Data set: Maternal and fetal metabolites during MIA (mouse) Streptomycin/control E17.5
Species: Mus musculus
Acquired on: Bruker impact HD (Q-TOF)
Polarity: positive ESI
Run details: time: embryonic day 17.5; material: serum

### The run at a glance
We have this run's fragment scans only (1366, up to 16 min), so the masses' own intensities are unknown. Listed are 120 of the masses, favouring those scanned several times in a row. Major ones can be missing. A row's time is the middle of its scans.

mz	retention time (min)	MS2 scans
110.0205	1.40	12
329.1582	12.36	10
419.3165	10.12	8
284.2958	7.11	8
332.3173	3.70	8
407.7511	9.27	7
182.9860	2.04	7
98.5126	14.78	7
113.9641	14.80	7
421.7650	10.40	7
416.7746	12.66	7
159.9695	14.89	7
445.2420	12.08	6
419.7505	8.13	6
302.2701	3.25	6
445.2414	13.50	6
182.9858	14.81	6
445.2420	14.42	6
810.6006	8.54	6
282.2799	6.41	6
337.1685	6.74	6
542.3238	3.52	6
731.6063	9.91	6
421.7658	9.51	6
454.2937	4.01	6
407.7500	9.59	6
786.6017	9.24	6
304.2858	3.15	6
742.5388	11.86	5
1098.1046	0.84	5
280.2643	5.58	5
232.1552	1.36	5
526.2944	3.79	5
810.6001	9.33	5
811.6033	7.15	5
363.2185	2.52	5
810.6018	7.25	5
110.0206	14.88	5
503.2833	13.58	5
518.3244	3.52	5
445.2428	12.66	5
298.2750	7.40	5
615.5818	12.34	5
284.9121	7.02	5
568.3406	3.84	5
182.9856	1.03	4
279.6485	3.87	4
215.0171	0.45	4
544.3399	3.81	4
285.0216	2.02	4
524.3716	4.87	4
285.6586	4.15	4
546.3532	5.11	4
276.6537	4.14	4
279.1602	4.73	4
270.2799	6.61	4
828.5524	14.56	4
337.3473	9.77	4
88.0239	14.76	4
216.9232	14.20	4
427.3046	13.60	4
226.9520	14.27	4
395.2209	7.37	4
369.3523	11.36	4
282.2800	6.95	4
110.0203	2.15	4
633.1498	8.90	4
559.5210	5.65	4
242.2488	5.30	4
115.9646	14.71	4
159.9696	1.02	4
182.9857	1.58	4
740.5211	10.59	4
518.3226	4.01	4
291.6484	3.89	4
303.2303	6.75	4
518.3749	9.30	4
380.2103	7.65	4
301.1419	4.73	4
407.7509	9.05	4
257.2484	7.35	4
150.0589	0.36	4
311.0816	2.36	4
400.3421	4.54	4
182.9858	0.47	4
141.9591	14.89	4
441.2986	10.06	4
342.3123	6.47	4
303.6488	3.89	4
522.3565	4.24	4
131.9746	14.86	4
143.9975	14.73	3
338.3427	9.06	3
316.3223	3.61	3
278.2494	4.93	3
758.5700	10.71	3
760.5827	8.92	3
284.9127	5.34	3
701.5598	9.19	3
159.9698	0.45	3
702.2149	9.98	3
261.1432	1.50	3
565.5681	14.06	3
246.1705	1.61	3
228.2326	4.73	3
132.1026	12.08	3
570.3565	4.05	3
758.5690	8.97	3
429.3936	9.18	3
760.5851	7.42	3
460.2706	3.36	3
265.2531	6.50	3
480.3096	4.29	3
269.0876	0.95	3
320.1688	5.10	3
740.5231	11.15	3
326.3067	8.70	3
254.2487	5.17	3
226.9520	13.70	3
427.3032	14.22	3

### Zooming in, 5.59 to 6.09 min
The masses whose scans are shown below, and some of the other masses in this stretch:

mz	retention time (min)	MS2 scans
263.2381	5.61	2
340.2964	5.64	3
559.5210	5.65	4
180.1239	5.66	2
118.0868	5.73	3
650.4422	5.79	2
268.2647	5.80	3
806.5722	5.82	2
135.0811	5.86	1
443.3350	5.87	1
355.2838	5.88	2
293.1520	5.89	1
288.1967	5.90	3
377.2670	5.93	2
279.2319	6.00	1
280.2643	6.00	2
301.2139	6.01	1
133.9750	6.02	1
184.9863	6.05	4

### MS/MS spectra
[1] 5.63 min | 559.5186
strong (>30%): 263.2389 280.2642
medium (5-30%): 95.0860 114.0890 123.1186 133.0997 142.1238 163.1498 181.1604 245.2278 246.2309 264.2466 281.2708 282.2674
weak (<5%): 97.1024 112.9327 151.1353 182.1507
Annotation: A weak lead: FA 18:2 amide, C18H33NO, [2M+H]+. Another ion of the same compound would help confirm this.
Peak formulas, by exact mass:
95.0860: C7H11+
97.1024: C7H13+
142.1238: C8H16NO+
163.1498: C12H19+
181.1604: C12H21O+
245.2278: C18H29+
263.2389: C18H31O+
280.2642: C18H34NO+

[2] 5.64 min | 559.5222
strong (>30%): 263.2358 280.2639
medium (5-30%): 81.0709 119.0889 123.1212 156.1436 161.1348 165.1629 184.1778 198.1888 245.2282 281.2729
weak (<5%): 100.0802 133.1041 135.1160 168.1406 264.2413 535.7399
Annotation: The ion is C36H67N2O2+.
Peak formulas, by exact mass:
81.0709: C6H9+
165.1629: C12H21+
245.2282: C18H29+
263.2358: C18H31O+
280.2639: C18H34NO+

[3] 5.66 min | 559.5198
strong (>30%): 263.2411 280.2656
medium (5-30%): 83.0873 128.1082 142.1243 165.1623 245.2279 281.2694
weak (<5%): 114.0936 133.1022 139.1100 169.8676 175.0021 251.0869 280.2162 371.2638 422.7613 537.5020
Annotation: A weak lead: FA 18:2 amide, C18H33NO, [2M+H]+. Another ion of the same compound would help confirm this.
Peak formulas, by exact mass:
128.1082: C7H14NO+
142.1243: C8H16NO+
245.2279: C18H29+
280.2656: C18H34NO+

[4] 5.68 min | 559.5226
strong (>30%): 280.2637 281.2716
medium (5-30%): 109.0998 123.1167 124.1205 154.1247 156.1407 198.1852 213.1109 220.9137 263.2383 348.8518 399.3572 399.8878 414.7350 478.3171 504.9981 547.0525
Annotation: The ion is C36H67N2O2+. This scan alone may not settle the call. Much of the strong signal is not assigned to this ion.

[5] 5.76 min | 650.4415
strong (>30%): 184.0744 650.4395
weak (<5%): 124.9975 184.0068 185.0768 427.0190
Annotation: A weak lead: PC 25:1;O, C33H64NO9P, [M+H]+. This scan alone may not settle the call.
Peak formulas, by exact mass:
184.0744: C5H15NO4P+
650.4395: precursor

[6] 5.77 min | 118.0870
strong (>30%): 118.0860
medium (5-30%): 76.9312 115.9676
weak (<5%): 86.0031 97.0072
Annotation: Tentative composition C5H12NO2+.

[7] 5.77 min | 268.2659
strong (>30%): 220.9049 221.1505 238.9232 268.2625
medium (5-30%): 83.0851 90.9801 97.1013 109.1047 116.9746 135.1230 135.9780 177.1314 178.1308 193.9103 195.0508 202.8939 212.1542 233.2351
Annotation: Tentative composition C17H34NO+. This scan alone may not settle the call. Much of the strong signal is not assigned to this ion.

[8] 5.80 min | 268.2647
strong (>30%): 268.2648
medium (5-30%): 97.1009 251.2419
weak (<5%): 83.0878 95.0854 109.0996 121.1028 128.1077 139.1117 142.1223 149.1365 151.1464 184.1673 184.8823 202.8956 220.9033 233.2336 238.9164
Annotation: Tentative composition C17H34NO+. This scan alone may not settle the call.

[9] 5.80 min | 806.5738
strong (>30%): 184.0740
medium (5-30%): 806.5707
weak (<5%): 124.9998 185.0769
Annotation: Lipid: PC 38:6 (C46H80NO8P, [M+H]+). Only the total of carbons and double bonds is known.
Peak formulas, by exact mass:
184.0740: C5H15NO4P+
806.5707: precursor

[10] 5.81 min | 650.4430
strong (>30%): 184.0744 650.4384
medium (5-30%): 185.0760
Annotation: A weak lead: PC 25:1;O, C33H64NO9P, [M+H]+. This scan alone may not settle the call.
Peak formulas, by exact mass:
184.0744: C5H15NO4P+
650.4384: precursor

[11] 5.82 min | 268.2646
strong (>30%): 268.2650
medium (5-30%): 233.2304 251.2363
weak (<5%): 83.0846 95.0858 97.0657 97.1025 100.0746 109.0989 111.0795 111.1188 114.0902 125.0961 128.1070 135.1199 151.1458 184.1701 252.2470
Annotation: Probably FA 17:1 amide, C17H33NO, as [M+H]+.
Peak formulas, by exact mass:
83.0846: C6H11+
95.0858: C7H11+
97.0657: C6H9O+
97.1025: C7H13+
100.0746: C5H10NO+
111.0795: C7H11O+
125.0961: C8H13O+
128.1070: C7H14NO+
184.1701: C11H22NO+
251.2363: C17H31O+
268.2650: precursor

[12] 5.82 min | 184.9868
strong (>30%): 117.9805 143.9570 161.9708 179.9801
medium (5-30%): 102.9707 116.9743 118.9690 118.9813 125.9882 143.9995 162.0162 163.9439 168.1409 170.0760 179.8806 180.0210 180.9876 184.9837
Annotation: Reads as inorganic or metal-containing ion.

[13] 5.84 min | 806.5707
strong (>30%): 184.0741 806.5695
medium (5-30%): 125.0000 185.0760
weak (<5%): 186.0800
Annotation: Level 3: PC 38:6 | C46H80NO8P | [M+H]+.
Peak formulas, by exact mass:
125.0000: C2H6O4P+
184.0741: C5H15NO4P+
806.5695: precursor

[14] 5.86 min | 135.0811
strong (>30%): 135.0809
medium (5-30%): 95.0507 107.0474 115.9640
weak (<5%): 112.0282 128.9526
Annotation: Tentative composition C9H11O+. This scan alone may not settle the call.

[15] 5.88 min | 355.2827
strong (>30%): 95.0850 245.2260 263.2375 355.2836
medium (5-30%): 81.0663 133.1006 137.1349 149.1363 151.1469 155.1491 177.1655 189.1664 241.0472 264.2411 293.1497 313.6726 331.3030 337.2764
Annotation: Probably MG 18:2, C21H38O4, as [M+H]+.
Peak formulas, by exact mass:
95.0850: C7H11+
133.1006: C10H13+
177.1655: C13H21+
245.2260: C18H29+
263.2375: C18H31O+
337.2764: C21H37O3+
355.2836: precursor

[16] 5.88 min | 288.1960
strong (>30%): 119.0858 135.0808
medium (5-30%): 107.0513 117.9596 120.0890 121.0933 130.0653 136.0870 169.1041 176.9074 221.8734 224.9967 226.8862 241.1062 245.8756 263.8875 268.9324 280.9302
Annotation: Tentative composition C18H26NO2+.
Peak formulas, by exact mass:
119.0858: C9H11+
130.0653: C9H8N+
135.0808: C9H11O+

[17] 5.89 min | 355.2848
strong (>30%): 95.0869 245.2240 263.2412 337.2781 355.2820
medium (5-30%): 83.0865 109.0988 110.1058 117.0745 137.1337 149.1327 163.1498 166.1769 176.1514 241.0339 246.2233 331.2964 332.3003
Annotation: The ion is C21H39O4+. Much of the strong signal is not assigned to this ion.

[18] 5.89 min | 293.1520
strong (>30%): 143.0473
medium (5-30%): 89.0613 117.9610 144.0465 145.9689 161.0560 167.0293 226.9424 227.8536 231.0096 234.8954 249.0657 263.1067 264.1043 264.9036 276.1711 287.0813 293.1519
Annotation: Tentative composition C20H21O2+. May be an in-source fragment. Much of the strong signal is not assigned to this ion.

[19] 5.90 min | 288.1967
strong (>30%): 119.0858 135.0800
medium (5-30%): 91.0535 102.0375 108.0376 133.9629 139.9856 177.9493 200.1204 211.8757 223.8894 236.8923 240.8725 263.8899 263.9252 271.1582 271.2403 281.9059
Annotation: The ion is C18H26NO2+.
Peak formulas, by exact mass:
91.0535: C7H7+
119.0858: C9H11+
135.0800: C9H11O+

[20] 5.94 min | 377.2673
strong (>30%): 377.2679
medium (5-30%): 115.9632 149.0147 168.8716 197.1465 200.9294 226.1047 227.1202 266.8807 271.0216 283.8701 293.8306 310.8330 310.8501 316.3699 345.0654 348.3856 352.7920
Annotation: Comes out with scan 15, and together they fit one molecule, C21H38O4, as [M+H]+ there and [M+Na]+ here. From this scan alone: Tentative composition C23H37O4+. This scan alone may not settle the call. Much of the strong signal is not assigned to this ion.

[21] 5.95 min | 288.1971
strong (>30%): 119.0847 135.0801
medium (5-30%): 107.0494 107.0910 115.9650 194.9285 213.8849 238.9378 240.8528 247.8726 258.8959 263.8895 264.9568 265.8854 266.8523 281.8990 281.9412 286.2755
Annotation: Tentative composition C18H26NO2+.
Peak formulas, by exact mass:
107.0494: C7H7O+
119.0847: C9H11+
135.0801: C9H11O+

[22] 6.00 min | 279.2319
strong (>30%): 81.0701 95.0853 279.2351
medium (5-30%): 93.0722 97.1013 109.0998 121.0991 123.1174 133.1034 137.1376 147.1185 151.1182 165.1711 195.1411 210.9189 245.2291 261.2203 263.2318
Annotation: The ion is C18H31O2+.

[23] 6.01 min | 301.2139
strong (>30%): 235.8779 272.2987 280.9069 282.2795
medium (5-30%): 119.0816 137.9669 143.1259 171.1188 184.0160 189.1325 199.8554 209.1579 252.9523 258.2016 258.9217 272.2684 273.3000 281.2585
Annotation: The ion is C18H30NaO2+. Another ion of the same compound would help confirm this.

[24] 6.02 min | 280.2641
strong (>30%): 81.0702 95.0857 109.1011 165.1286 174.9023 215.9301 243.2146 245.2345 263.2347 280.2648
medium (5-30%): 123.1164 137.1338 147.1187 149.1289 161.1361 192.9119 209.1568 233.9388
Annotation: The ion is C18H34NO+.

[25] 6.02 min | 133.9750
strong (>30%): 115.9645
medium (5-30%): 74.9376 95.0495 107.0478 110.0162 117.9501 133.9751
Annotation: Reads as inorganic or metal-containing ion.

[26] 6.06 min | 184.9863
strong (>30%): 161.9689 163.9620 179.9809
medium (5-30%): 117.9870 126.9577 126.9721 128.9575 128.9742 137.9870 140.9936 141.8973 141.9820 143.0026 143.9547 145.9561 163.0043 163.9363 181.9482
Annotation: Reads as inorganic or metal-containing ion. This scan alone may not settle the call.

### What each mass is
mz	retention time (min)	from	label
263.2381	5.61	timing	probably [M+H-NH3]+ of the molecule that gives 559.5210 (tentatively FA 18:2 amide)
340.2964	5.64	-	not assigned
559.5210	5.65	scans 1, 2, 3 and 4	tentatively FA 18:2 amide, C18H33NO [2M+H]+
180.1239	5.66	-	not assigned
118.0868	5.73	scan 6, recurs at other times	tentatively C5H12NO2+ (perhaps background, or a peak's tail)
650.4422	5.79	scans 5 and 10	tentatively PC 25:1;O, C33H64NO9P [M+H]+
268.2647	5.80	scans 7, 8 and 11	likely FA 17:1 amide, C17H33NO [M+H]+
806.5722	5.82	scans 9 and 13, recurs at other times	PC 38:6, C46H80NO8P [M+H]+ (perhaps background, or a peak's tail)
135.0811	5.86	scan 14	tentatively C9H11O+
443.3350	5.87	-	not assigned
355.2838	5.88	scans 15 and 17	likely MG 18:2, C21H38O4 [M+H]+
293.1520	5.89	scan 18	tentatively C20H21O2+ (the spectrum may be mixed)
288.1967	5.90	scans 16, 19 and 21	tentatively C18H26NO2+
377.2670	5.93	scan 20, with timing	tentatively C23H37O4+ (the spectrum may be mixed), though it may just be [M+Na]+ of the molecule that gives 355.2838 (likely MG 18:2)
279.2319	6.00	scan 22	probably C18H31O2+
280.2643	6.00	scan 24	probably C18H34NO+
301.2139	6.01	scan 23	probably C18H30NaO2+
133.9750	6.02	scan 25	probably an inorganic or metal-containing ion
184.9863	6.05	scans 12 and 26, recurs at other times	probably an inorganic or metal-containing ion (perhaps background, or a peak's tail)

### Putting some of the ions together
- At 5.65 min, 2 masses probably come from one molecule, tentatively FA 18:2 amide (C18H33NO): 559.5210 [2M+H]+ and 263.2381 [M+H-NH3]+.